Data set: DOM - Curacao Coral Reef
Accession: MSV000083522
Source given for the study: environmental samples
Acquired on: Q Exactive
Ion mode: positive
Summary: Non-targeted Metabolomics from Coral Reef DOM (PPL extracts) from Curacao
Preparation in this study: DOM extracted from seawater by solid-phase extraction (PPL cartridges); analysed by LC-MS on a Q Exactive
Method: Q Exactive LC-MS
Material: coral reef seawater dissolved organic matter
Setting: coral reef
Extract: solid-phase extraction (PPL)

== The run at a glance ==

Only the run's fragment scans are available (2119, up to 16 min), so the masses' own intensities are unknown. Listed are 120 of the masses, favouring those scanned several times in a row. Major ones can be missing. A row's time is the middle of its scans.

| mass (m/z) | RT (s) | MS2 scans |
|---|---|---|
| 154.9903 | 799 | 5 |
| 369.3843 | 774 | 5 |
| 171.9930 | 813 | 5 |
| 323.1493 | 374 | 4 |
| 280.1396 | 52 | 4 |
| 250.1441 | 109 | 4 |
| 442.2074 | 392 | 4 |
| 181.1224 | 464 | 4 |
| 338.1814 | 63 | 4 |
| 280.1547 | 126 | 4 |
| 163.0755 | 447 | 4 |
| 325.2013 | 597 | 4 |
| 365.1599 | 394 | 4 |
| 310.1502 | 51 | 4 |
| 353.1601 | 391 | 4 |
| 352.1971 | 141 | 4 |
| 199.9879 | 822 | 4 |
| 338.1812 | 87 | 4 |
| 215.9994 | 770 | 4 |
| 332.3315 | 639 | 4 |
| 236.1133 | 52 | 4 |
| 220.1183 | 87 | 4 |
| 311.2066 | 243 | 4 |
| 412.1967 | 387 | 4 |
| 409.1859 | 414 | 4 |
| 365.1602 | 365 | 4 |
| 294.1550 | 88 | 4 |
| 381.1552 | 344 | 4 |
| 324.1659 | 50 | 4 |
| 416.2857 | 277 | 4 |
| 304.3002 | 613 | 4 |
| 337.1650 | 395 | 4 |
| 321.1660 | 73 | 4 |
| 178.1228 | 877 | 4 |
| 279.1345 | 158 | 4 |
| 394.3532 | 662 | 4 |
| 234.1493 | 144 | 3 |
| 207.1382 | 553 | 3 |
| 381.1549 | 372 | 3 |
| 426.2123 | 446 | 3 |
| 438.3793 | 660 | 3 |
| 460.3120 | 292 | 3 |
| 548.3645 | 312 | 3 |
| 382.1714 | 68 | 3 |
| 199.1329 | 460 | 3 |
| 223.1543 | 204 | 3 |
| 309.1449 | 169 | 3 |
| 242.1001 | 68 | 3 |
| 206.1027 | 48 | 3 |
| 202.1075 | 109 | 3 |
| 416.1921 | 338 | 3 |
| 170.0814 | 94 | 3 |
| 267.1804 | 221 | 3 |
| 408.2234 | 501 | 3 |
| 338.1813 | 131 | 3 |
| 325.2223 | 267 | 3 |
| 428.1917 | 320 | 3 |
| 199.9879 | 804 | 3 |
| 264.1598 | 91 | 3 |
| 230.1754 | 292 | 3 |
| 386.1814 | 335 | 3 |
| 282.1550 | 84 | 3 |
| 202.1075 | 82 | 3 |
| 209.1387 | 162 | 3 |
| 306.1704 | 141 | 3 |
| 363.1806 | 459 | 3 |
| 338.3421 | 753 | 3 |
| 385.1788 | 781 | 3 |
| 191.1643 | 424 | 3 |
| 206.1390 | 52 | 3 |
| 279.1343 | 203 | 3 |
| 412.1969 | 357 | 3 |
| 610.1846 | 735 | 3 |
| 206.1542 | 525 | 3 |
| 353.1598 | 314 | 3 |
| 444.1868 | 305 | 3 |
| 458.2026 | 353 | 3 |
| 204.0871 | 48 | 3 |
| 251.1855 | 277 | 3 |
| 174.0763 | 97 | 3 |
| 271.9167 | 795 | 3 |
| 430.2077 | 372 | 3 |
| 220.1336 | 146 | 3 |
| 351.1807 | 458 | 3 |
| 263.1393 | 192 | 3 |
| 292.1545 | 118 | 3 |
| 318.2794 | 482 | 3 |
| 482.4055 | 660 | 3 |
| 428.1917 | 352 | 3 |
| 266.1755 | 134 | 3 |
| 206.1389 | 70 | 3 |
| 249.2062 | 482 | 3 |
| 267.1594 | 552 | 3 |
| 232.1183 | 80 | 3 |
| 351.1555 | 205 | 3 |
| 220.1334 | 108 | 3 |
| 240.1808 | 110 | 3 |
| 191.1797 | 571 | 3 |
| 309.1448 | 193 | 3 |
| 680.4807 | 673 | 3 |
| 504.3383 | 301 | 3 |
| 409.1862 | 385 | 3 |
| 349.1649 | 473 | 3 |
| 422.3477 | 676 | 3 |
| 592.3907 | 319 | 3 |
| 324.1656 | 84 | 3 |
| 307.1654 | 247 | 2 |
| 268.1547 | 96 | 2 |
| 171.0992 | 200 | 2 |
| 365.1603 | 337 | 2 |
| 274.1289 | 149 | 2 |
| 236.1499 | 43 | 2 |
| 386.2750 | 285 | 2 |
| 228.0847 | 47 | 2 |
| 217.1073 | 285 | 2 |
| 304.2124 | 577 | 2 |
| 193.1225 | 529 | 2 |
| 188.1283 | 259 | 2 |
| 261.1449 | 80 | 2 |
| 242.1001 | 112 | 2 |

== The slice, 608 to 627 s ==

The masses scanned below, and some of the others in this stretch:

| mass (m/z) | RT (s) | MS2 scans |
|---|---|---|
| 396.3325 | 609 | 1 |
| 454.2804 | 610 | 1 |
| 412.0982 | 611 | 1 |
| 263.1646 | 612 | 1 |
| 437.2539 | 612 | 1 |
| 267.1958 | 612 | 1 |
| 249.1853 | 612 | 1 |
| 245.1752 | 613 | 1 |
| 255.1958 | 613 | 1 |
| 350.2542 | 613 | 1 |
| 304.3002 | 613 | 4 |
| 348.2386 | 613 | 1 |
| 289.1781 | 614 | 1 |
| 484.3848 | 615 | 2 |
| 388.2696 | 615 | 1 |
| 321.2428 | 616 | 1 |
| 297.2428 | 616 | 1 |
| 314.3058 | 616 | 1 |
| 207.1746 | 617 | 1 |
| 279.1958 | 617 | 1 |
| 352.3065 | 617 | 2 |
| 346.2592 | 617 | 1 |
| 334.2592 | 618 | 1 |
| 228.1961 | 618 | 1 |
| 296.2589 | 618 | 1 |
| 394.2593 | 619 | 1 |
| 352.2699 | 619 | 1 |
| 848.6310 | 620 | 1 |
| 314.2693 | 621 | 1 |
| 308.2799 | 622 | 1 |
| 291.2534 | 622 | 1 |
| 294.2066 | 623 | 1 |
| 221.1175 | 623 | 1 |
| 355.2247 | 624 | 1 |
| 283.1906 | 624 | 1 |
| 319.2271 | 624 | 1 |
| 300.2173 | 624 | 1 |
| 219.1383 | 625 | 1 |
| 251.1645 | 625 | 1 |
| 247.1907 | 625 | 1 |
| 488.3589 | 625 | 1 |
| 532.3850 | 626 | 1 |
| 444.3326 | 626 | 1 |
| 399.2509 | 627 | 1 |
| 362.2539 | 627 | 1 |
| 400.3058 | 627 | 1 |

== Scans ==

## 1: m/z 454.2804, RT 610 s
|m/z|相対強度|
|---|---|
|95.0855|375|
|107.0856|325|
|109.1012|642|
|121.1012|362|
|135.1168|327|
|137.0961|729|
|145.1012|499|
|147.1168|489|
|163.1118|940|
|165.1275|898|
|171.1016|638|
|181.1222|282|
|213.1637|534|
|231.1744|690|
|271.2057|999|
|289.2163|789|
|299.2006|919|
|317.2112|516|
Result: Ion C24H40NO7+, likely [M+NH4]+ of C24H36O7; structure open.
Peak assignments:
95.0855: C7H11+
107.0856: C8H11+
109.1012: C8H13+
121.1012: C9H13+
135.1168: C10H15+
137.0961: C9H13O+
145.1012: C11H13+
147.1168: C11H15+
163.1118: C11H15O+
165.1275: C11H17O+
171.1016: C9H15O3+
181.1222: C11H17O2+
213.1637: C16H21+
231.1744: C16H23O+
271.2057: C19H27O+
289.2163: C19H29O2+
317.2112: C20H29O3+

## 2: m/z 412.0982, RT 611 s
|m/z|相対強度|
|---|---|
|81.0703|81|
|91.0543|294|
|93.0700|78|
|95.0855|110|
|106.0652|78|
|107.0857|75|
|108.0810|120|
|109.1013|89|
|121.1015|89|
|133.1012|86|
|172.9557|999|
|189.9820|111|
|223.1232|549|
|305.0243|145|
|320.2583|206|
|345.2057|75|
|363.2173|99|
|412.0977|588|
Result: Ion C22H20Cl2N3O+, likely [M+H]+ of C22H19Cl2N3O; structure open. Likely class: Benzene and substituted derivatives.
Peak assignments:
81.0703: C6H9+
91.0543: C7H7+
93.0700: C7H9+
95.0855: C7H11+
106.0652: C7H8N+
107.0857: C8H11+
108.0810: C7H10N+
109.1013: C8H13+
121.1015: C9H13+
133.1012: C10H13+
172.9557: C7H3Cl2O+
189.9820: C7H6Cl2NO+
223.1232: C15H15N2+
305.0243: C15H11Cl2N2O+
412.0977: precursor

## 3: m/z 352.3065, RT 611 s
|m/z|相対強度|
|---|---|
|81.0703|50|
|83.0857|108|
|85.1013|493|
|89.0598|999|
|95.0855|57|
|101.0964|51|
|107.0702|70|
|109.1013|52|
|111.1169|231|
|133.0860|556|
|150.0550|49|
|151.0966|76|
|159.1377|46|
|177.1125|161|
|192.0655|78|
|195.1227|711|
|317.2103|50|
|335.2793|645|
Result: Ion C18H42NO5+, likely [M+NH4]+ of C18H38O5; structure open. Likely class: Organooxygen compounds.
Chance of each structure for C18H38O5 [M+NH4]+:
2-[2-[2-(2-decoxyethoxy)ethoxy]ethoxy]ethanol, CCCCCCCCCCOCCOCCOCCOCCO 37%
2-[2-[2-[2-(8-methylnonoxy)ethoxy]ethoxy]ethoxy]ethanol, CC(C)CCCCCCCOCCOCCOCCOCCO 5%
none of these 58%
Peak assignments:
81.0703: C6H9+
83.0857: C6H11+
85.1013: C6H13+
95.0855: C7H11+
101.0964: C6H13O+
107.0702: C4H11O3+
109.1013: C8H13+
111.1169: C8H15+
151.0966: C6H15O4+
159.1377: C9H19O2+
195.1227: C8H19O5+
335.2793: C18H39O5+ loss of NH3

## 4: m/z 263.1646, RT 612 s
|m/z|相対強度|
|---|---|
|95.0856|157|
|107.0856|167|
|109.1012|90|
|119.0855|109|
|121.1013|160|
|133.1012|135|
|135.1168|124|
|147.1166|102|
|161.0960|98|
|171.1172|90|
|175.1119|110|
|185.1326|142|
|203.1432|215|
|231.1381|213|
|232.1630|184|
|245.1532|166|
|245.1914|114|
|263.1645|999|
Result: Composition C16H23O3+; not identified further.
Peak assignments:
95.0856: C7H11+
107.0856: C8H11+
109.1012: C8H13+
119.0855: C9H11+
121.1013: C9H13+
133.1012: C10H13+
135.1168: C10H15+
147.1166: C11H15+
161.0960: C11H13O+
171.1172: C13H15+ loss of C3H8O3
175.1119: C12H15O+ loss of C4H8O2
185.1326: C14H17+ loss of C2H6O3
203.1432: C14H19O+ loss of C2H4O2
231.1381: C15H19O2+ loss of CH4O
245.1532: C16H21O2+ loss of H2O
263.1645: precursor

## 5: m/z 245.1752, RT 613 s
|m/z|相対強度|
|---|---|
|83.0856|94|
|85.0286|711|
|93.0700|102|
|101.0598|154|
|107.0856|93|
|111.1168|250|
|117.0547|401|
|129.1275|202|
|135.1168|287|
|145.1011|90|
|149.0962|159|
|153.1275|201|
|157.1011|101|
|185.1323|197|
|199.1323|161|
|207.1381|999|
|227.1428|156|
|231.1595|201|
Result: Ion C13H25O4+, likely [M+H]+ of C13H24O4; structure open.
Peak assignments:
83.0856: C6H11+
85.0286: C4H5O2+
93.0700: C7H9+
101.0598: C5H9O2+
107.0856: C8H11+
111.1168: C8H15+
117.0547: C5H9O3+
129.1275: C8H17O+
135.1168: C10H15+
145.1011: C11H13+
149.0962: C10H13O+
153.1275: C10H17O+ loss of C3H8O3
157.1011: C12H13+
199.1323: C11H19O3+ loss of C2H6O
231.1595: C12H23O4+ loss of CH2

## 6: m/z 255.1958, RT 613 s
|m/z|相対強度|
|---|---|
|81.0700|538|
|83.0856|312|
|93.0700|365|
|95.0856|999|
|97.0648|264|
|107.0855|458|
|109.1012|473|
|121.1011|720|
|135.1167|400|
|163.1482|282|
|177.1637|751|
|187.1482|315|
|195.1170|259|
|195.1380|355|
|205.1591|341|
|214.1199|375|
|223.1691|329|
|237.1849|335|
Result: Composition C15H27O3+; not identified further.
Peak assignments:
81.0700: C6H9+
83.0856: C6H11+
93.0700: C7H9+
95.0856: C7H11+
97.0648: C6H9O+
107.0855: C8H11+
109.1012: C8H13+
121.1011: C9H13+
135.1167: C10H15+
163.1482: C12H19+ loss of C3H8O3
177.1637: C13H21+ loss of C2H6O3
187.1482: C14H19+
195.1380: C12H19O2+ loss of C3H8O
205.1591: C14H21O+
223.1691: C14H23O2+ loss of CH4O
237.1849: C15H25O2+ loss of H2O

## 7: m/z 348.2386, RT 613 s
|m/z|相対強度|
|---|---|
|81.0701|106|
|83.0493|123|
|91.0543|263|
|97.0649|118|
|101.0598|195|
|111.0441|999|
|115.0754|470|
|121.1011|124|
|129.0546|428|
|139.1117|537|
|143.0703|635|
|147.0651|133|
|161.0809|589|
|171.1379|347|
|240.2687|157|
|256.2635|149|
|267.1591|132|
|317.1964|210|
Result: Ion C17H34NO6+, likely [M+NH4]+ of C17H30O6; structure open. Likely class: Fatty Acyls.
Peak assignments:
81.0701: C6H9+
83.0493: C5H7O+
91.0543: C7H7+
97.0649: C6H9O+
101.0598: C5H9O2+
111.0441: C6H7O2+
115.0754: C6H11O2+
121.1011: C9H13+
129.0546: C6H9O3+
139.1117: C9H15O+
143.0703: C7H11O3+
147.0651: C6H11O4+
161.0809: C7H13O4+
171.1379: C10H19O2+
267.1591: C15H23O4+
317.1964: C16H29O6+ loss of CH5N

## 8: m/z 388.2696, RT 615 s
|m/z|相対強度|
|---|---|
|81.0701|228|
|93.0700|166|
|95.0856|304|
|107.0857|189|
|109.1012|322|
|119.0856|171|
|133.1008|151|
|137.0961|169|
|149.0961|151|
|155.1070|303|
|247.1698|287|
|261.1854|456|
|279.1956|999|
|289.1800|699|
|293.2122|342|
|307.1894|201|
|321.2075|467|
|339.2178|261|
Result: Ion C20H38NO6+, likely [M+NH4]+ of C20H34O6; structure open.
Peak assignments:
81.0701: C6H9+
93.0700: C7H9+
95.0856: C7H11+
107.0857: C8H11+
109.1012: C8H13+
119.0856: C9H11+
133.1008: C10H13+
137.0961: C9H13O+
149.0961: C10H13O+
155.1070: C9H15O2+
261.1854: C17H25O2+
279.1956: C17H27O3+
289.1800: C18H25O3+
293.2122: C18H29O3+
307.1894: C18H27O4+
339.2178: C19H31O5+

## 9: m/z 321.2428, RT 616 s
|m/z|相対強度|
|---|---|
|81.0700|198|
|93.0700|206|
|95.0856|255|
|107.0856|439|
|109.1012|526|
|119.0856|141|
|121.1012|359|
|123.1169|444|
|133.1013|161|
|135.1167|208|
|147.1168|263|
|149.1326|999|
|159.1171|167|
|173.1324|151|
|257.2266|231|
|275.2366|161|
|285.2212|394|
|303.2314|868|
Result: Composition C20H33O3+; not identified further. Likely class: Prenol lipids.
Peak assignments:
81.0700: C6H9+
93.0700: C7H9+
95.0856: C7H11+
107.0856: C8H11+
109.1012: C8H13+
119.0856: C9H11+
121.1012: C9H13+
123.1169: C9H15+
133.1013: C10H13+
135.1167: C10H15+
147.1168: C11H15+
149.1326: C11H17+
159.1171: C12H15+
173.1324: C13H17+
257.2266: C19H29+ loss of CH2O2 + H2O
275.2366: C19H31O+ loss of CH2O2
285.2212: C20H29O+ loss of 2 H2O
303.2314: C20H31O2+ loss of H2O

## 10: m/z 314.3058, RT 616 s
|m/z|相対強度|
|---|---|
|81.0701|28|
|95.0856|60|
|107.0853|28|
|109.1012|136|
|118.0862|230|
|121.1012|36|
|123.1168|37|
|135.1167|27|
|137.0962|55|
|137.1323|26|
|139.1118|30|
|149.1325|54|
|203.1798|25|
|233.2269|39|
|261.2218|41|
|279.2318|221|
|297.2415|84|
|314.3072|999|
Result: Tentative composition C19H40NO2+.
Peak assignments:
81.0701: C6H9+
95.0856: C7H11+
107.0853: C8H11+
109.1012: C8H13+
118.0862: C5H12NO2+
121.1012: C9H13+
123.1168: C9H15+
135.1167: C10H15+
137.0962: C9H13O+
137.1323: C10H17+
139.1118: C9H15O+
149.1325: C11H17+
233.2269: C17H29+
314.3072: precursor

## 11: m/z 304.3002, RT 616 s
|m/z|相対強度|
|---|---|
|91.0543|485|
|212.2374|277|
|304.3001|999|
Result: Benzododecinium, CCCCCCCCCCCC[N+](C)(C)Cc1ccccc1 or a close isomer (C21H38N, [M]+). Likely class: Benzene and substituted derivatives.
Peak assignments:
91.0543: C7H7+
212.2374: C14H30N+ loss of C7H8
304.3001: precursor

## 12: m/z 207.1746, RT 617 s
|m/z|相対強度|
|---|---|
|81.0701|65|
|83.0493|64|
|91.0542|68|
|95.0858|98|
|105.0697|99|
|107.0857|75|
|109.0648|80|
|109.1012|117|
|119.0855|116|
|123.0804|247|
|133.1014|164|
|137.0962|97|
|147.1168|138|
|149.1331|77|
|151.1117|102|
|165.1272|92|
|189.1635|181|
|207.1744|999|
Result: Composition C14H23O+; not identified further.
Peak assignments:
81.0701: C6H9+
83.0493: C5H7O+
91.0542: C7H7+
95.0858: C7H11+
105.0697: C8H9+
107.0857: C8H11+
109.0648: C7H9O+ loss of C7H14
109.1012: C8H13+ loss of C6H10O
119.0855: C9H11+ loss of C5H12O
123.0804: C8H11O+ loss of C6H12
133.1014: C10H13+ loss of C4H10O
137.0962: C9H13O+ loss of C5H10
147.1168: C11H15+ loss of C3H8O
149.1331: C11H17+ loss of C3H6O
151.1117: C10H15O+ loss of C4H8
165.1272: C11H17O+ loss of C3H6
189.1635: C14H21+ loss of H2O
207.1744: precursor

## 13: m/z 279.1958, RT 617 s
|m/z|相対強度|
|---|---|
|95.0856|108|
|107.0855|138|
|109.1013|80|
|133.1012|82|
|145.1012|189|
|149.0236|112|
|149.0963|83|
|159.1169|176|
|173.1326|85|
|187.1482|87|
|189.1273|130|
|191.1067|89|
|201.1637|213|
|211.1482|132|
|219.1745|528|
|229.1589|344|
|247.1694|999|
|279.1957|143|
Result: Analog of Methyl jasmonate (CCC=CCC1C(=O)CCC1CC(=O)OC); mass difference +54.0470, +C4H6. Formula C17H26O3, [M+H]+. The formula is firmer than the structure.
Peak assignments:
95.0856: C7H11+
107.0855: C8H11+
109.1013: C8H13+
133.1012: C10H13+
145.1012: C11H13+
149.0963: C10H13O+
159.1169: C12H15+
173.1326: C13H17+
187.1482: C14H19+ loss of C3H8O3
189.1273: C13H17O+ loss of C4H10O2
191.1067: C12H15O2+ loss of C5H12O
201.1637: C15H21+ loss of C2H6O3
219.1745: C15H23O+ loss of C2H4O2
229.1589: C16H21O+
247.1694: C16H23O2+ loss of CH4O
279.1957: precursor

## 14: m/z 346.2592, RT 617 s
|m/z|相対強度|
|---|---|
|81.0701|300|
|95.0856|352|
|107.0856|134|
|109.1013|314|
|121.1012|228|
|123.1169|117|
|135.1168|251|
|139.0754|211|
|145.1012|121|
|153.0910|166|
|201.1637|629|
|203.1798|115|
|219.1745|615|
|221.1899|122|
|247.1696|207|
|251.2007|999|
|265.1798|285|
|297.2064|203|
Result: Composition C18H36NO5+; not identified further.
Peak assignments:
81.0701: C6H9+
95.0856: C7H11+
107.0856: C8H11+
109.1013: C8H13+
121.1012: C9H13+
123.1169: C9H15+
135.1168: C10H15+
139.0754: C8H11O2+
145.1012: C11H13+
153.0910: C9H13O2+
201.1637: C15H21+
203.1798: C15H23+
219.1745: C15H23O+
221.1899: C15H25O+
247.1696: C16H23O2+
251.2007: C16H27O2+
265.1798: C16H25O3+
297.2064: C17H29O4+

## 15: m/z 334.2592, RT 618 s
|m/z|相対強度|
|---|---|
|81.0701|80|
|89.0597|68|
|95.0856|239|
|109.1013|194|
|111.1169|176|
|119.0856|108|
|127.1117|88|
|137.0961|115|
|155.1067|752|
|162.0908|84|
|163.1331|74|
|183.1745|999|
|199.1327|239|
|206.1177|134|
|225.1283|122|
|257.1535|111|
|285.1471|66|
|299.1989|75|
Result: Ion C17H36NO5+, likely [M+NH4]+ of C17H32O5; structure open.
Peak assignments:
81.0701: C6H9+
95.0856: C7H11+
109.1013: C8H13+
111.1169: C8H15+
119.0856: C9H11+
127.1117: C8H15O+
137.0961: C9H13O+
155.1067: C9H15O2+
162.0908: C10H12NO+
163.1331: C8H19O3+
183.1745: C12H23O+

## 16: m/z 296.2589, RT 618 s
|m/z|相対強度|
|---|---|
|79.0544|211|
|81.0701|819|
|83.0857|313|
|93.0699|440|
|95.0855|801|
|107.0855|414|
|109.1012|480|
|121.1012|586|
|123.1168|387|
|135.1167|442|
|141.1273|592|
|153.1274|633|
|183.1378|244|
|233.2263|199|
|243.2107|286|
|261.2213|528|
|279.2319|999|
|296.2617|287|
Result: Composition C18H34NO2+; not identified further.
Peak assignments:
79.0544: C6H7+
81.0701: C6H9+
83.0857: C6H11+
93.0699: C7H9+
95.0855: C7H11+
107.0855: C8H11+
109.1012: C8H13+
121.1012: C9H13+
123.1168: C9H15+
135.1167: C10H15+
141.1273: C9H17O+
153.1274: C10H17O+
183.1378: C11H19O2+
233.2263: C17H29+ loss of CH5NO2
243.2107: C18H27+ loss of 2 H2O + NH3
261.2213: C18H29O+ loss of H2O + NH3
279.2319: C18H31O2+ loss of NH3
296.2617: precursor

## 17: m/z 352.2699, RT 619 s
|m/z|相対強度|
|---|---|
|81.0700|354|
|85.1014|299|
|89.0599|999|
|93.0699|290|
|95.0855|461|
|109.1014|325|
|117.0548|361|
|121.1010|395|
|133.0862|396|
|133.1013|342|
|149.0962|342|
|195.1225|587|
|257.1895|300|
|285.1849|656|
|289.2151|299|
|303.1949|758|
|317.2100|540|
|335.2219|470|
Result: Tentative composition C17H38NO6+.
Peak assignments:
81.0700: C6H9+
85.1014: C6H13+
89.0599: C4H9O2+
93.0699: C7H9+
95.0855: C7H11+
109.1014: C8H13+
117.0548: C5H9O3+
121.1010: C9H13+
133.0862: C6H13O3+
133.1013: C10H13+
149.0962: C10H13O+
195.1225: C8H19O5+

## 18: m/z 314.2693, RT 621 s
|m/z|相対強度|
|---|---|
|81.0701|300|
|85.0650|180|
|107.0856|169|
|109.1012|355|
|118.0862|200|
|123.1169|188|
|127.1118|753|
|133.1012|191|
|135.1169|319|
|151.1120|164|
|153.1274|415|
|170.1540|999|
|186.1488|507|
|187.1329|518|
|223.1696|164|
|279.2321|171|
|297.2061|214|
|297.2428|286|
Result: Composition C18H36NO3+; not identified further.
Peak assignments:
81.0701: C6H9+
85.0650: C5H9O+
107.0856: C8H11+
109.1012: C8H13+
123.1169: C9H15+
127.1118: C8H15O+
133.1012: C10H13+
135.1169: C10H15+
151.1120: C10H15O+
153.1274: C10H17O+
170.1540: C10H20NO+
186.1488: C10H20NO2+
187.1329: C10H19O3+
279.2321: C18H31O2+ loss of H2O + NH3
297.2428: C18H33O3+ loss of NH3

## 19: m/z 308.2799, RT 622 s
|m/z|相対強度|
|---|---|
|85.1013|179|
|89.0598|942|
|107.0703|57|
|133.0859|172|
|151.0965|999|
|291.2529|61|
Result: Tentatively 2-[2-(2-decoxyethoxy)ethoxy]ethanol, CCCCCCCCCCOCCOCCOCCO or a related isomer (C16H34O4, [M+NH4]+). Likely class: Organooxygen compounds.
Peak assignments:
85.1013: C6H13+
107.0703: C4H11O3+
151.0965: C6H15O4+
291.2529: C16H35O4+ loss of NH3

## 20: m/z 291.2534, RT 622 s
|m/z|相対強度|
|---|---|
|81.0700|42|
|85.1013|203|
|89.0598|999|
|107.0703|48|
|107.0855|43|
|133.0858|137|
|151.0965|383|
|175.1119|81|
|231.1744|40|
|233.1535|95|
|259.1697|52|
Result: Comes out with scan 19, and together they fit one molecule, C16H34O4, as [M+NH4]+ there and [M+H]+ here. The ion is then C16H35O4+.
Peak assignments:
81.0700: C6H9+
85.1013: C6H13+
107.0703: C4H11O3+
107.0855: C8H11+
151.0965: C6H15O4+

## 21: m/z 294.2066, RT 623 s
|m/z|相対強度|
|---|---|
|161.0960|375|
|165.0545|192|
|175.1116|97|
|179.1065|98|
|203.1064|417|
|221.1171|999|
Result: Composition C17H28NO3+; not identified further. Likely class: Benzene and substituted derivatives.
Peak assignments:
161.0960: C11H13O+
165.0545: C9H9O3+
175.1116: C12H15O+
179.1065: C11H15O2+
221.1171: C13H17O3+ loss of C4H11N

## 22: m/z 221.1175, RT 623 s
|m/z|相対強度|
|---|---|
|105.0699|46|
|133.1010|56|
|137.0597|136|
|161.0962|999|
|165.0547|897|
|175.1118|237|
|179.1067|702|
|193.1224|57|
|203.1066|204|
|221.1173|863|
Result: Composition C13H17O3+; not identified further.
Peak assignments:
105.0699: C8H9+
133.1010: C10H13+ loss of C3H4O3
137.0597: C8H9O2+ loss of C5H8O
161.0962: C11H13O+ loss of C2H4O2
165.0547: C9H9O3+ loss of C4H8
175.1118: C12H15O+ loss of CH2O2
179.1067: C11H15O2+ loss of C2H2O
193.1224: C12H17O2+ loss of CO
203.1066: C13H15O2+ loss of H2O
221.1173: precursor

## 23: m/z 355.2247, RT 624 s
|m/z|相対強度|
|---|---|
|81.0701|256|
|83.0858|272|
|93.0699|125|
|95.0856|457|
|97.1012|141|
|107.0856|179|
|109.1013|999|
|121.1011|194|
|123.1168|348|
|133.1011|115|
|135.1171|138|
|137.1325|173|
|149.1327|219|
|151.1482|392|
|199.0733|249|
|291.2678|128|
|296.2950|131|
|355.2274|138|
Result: Ion C16H36O6P+, likely [M+H]+ of C16H35O6P; structure open.
Chance of each structure for C16H35O6P [M+H]+:
CCCCOCCOP(=O)(OCCCC)OCCOCCCC (in silico) 21%
none of these 79%
Peak assignments:
81.0701: C6H9+
83.0858: C6H11+
93.0699: C7H9+
95.0856: C7H11+
97.1012: C7H13+
107.0856: C8H11+
109.1013: C8H13+
121.1011: C9H13+
123.1168: C9H15+
133.1011: C10H13+
135.1171: C10H15+
137.1325: C10H17+
149.1327: C11H17+
151.1482: C11H19+
199.0733: C6H16O5P+
355.2274: precursor

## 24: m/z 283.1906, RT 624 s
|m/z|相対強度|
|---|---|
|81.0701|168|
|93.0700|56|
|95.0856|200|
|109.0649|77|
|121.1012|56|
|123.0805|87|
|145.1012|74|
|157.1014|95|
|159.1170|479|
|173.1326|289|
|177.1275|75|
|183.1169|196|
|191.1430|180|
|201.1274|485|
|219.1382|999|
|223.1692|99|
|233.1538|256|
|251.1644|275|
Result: Ion C16H27O4+, likely [M+H]+ of C16H26O4; structure open.
Peak assignments:
81.0701: C6H9+
93.0700: C7H9+
95.0856: C7H11+
109.0649: C7H9O+
121.1012: C9H13+
123.0805: C8H11O+
145.1012: C11H13+
173.1326: C13H17+
177.1275: C12H17O+
183.1169: C14H15+
191.1430: C13H19O+ loss of C3H8O3
201.1274: C14H17O+
219.1382: C14H19O2+
223.1692: C14H23O2+ loss of C2H4O2
233.1538: C15H21O2+
251.1644: C15H23O3+ loss of CH4O

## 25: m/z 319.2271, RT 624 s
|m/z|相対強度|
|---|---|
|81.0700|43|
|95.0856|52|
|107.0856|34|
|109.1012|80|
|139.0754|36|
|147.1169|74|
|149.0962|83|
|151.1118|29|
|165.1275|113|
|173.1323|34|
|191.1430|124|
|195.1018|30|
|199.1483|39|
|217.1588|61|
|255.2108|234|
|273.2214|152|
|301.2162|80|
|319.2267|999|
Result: Composition C20H31O3+; not identified further. Likely class: Prenol lipids.
Peak assignments:
81.0700: C6H9+
95.0856: C7H11+
107.0856: C8H11+
109.1012: C8H13+
139.0754: C8H11O2+
147.1169: C11H15+
149.0962: C10H13O+
151.1118: C10H15O+
165.1275: C11H17O+
173.1323: C13H17+
191.1430: C13H19O+
195.1018: C11H15O3+
199.1483: C15H19+
217.1588: C15H21O+
255.2108: C19H27+ loss of CH2O2 + H2O
273.2214: C19H29O+ loss of CH2O2
301.2162: C20H29O2+ loss of H2O
319.2267: precursor

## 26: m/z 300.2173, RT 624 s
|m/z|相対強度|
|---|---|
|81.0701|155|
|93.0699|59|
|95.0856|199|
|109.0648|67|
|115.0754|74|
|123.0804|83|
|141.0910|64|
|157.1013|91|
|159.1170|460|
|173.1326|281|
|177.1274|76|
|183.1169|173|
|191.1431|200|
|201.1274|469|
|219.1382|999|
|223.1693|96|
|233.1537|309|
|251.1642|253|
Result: Elutes with scan 24, and the two masses fit one molecule, C16H26O4, as [M+H]+ there and [M+NH4]+ here. The ion is then C16H30NO4+.
Peak assignments:
81.0701: C6H9+
93.0699: C7H9+
95.0856: C7H11+
109.0648: C7H9O+
115.0754: C6H11O2+
123.0804: C8H11O+
141.0910: C8H13O2+
157.1013: C12H13+
159.1170: C12H15+
173.1326: C13H17+
183.1169: C14H15+
191.1431: C13H19O+
201.1274: C14H17O+
219.1382: C14H19O2+
223.1693: C14H23O2+ loss of C2H7NO2
233.1537: C15H21O2+
251.1642: C15H23O3+

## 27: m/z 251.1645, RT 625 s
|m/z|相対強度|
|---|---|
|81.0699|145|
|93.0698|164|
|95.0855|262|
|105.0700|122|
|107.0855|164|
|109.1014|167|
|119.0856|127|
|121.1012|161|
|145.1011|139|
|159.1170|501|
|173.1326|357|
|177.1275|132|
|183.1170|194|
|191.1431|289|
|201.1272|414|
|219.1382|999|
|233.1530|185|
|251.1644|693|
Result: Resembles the [M+H]+ spectrum of Methyl jasmonate (CCC=CCC1C(=O)CCC1CC(=O)OC, m/z 225.1485); the precursor differs by +C2H2. So [M+H]+ of C15H22O3. Most simply C2H2 more (two carbons and a double bond), position undetermined. Treat the relationship as a lead only.
Peak assignments:
81.0699: C6H9+
93.0698: C7H9+
95.0855: C7H11+
105.0700: C8H9+
107.0855: C8H11+
109.1014: C8H13+
119.0856: C9H11+
121.1012: C9H13+
145.1011: C11H13+
159.1170: C12H15+ loss of C3H8O3
173.1326: C13H17+ loss of C2H6O3
177.1275: C12H17O+ loss of C3H6O2
191.1431: C13H19O+ loss of C2H4O2
201.1272: C14H17O+
219.1382: C14H19O2+ loss of CH4O
233.1530: C15H21O2+ loss of H2O
251.1644: precursor

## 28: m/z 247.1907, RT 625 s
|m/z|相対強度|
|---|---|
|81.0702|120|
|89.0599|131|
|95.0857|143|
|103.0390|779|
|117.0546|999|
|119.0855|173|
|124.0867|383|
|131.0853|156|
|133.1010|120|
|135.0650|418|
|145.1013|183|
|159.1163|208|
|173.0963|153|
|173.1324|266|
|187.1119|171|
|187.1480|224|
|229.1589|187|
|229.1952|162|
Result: Tentative composition C13H27O4+.
Peak assignments:
81.0702: C6H9+
89.0599: C4H9O2+
95.0857: C7H11+
103.0390: C4H7O3+
117.0546: C5H9O3+
119.0855: C9H11+
131.0853: C10H11+
133.1010: C10H13+
135.0650: C5H11O4+
145.1013: C11H13+
159.1163: C12H15+

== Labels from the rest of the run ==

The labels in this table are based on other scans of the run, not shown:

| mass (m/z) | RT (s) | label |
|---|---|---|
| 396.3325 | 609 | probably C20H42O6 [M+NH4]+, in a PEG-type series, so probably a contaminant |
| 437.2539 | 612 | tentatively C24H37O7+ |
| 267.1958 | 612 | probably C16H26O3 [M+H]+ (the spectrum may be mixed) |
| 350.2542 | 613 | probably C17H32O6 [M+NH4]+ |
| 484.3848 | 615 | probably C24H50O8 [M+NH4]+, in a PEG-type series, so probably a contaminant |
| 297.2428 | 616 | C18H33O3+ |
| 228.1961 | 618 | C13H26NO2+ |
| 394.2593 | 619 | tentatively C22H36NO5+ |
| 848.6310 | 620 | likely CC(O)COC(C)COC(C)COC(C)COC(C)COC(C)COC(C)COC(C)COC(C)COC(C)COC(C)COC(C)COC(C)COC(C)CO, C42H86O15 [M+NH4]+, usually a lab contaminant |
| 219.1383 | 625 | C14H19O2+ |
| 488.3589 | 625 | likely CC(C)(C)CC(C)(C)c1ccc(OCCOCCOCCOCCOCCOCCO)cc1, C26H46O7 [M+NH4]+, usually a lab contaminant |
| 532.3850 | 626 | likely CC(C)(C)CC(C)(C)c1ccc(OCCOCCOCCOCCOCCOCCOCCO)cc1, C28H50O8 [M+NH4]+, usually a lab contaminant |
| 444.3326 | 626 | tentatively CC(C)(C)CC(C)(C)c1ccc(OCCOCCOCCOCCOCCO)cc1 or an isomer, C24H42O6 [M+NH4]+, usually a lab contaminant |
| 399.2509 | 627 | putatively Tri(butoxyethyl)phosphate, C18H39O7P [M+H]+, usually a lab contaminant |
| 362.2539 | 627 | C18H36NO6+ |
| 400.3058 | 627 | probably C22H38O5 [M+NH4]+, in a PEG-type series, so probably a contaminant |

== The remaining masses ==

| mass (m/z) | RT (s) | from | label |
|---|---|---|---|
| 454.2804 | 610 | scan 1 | probably C24H36O7 [M+NH4]+ |
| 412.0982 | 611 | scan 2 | probably C22H19Cl2N3O [M+H]+ |
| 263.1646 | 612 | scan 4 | C16H23O3+ |
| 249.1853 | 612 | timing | probably [M+H-H2O]+ of the molecule that gives 267.1958 (C16H26O3) |
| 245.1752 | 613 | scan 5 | probably C13H24O4 [M+H]+ |
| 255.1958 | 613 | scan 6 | C15H27O3+ |
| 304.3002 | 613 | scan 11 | Benzododecinium or an isomer, C21H38N [M]+, usually a lab contaminant |
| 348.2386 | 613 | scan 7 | probably C17H30O6 [M+NH4]+ |
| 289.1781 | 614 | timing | probably [M+Na]+ of the molecule that gives 267.1958 (C16H26O3) |
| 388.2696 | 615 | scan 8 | probably C20H34O6 [M+NH4]+ |
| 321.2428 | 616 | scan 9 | C20H33O3+ |
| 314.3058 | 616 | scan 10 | tentatively C19H40NO2+ |
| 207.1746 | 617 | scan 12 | C14H23O+ |
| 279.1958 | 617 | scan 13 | probably C17H26O3 [M+H]+ |
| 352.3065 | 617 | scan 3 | probably C18H38O5 [M+NH4]+, in a PEG-type series, so probably a contaminant |
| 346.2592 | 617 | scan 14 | C18H36NO5+ |
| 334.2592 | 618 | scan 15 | probably C17H32O5 [M+NH4]+ |
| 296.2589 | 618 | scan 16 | C18H34NO2+ |
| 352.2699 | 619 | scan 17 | tentatively C17H38NO6+ |
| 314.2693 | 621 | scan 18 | C18H36NO3+ |
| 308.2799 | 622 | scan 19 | tentatively 2-[2-(2-decoxyethoxy)ethoxy]ethanol or an isomer, C16H34O4 [M+NH4]+, usually a lab contaminant |
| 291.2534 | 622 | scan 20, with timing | probably [M+H]+ of the molecule that gives 308.2799 (tentatively 2-[2-(2-decoxyethoxy)ethoxy]ethanol or an isomer), usually a lab contaminant |
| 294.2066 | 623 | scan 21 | C17H28NO3+ |
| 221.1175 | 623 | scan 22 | C13H17O3+ |
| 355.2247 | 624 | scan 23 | probably C16H35O6P [M+H]+ |
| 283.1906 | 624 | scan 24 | probably C16H26O4 [M+H]+ |
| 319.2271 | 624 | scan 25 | C20H31O3+ |
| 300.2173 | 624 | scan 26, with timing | probably [M+NH4]+ of the molecule that gives 283.1906 (C16H26O4) |
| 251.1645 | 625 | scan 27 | probably C15H22O3 [M+H]+ |
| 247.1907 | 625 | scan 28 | tentatively C13H27O4+ |

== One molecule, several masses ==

- At 612 s, 3 masses probably come from one molecule, C16H26O3: 267.1958 [M+H]+, 289.1781 [M+Na]+ and 249.1853 [M+H-H2O]+.
- At 622 s, 2 masses probably come from one molecule, tentatively 2-[2-(2-decoxyethoxy)ethoxy]ethanol or an isomer (C16H34O4), usually a lab contaminant: 308.2799 [M+NH4]+ and 291.2534 [M+H]+.
- At 624 s, 2 masses probably come from one molecule, C16H26O4: 283.1906 [M+H]+ and 300.2173 [M+NH4]+.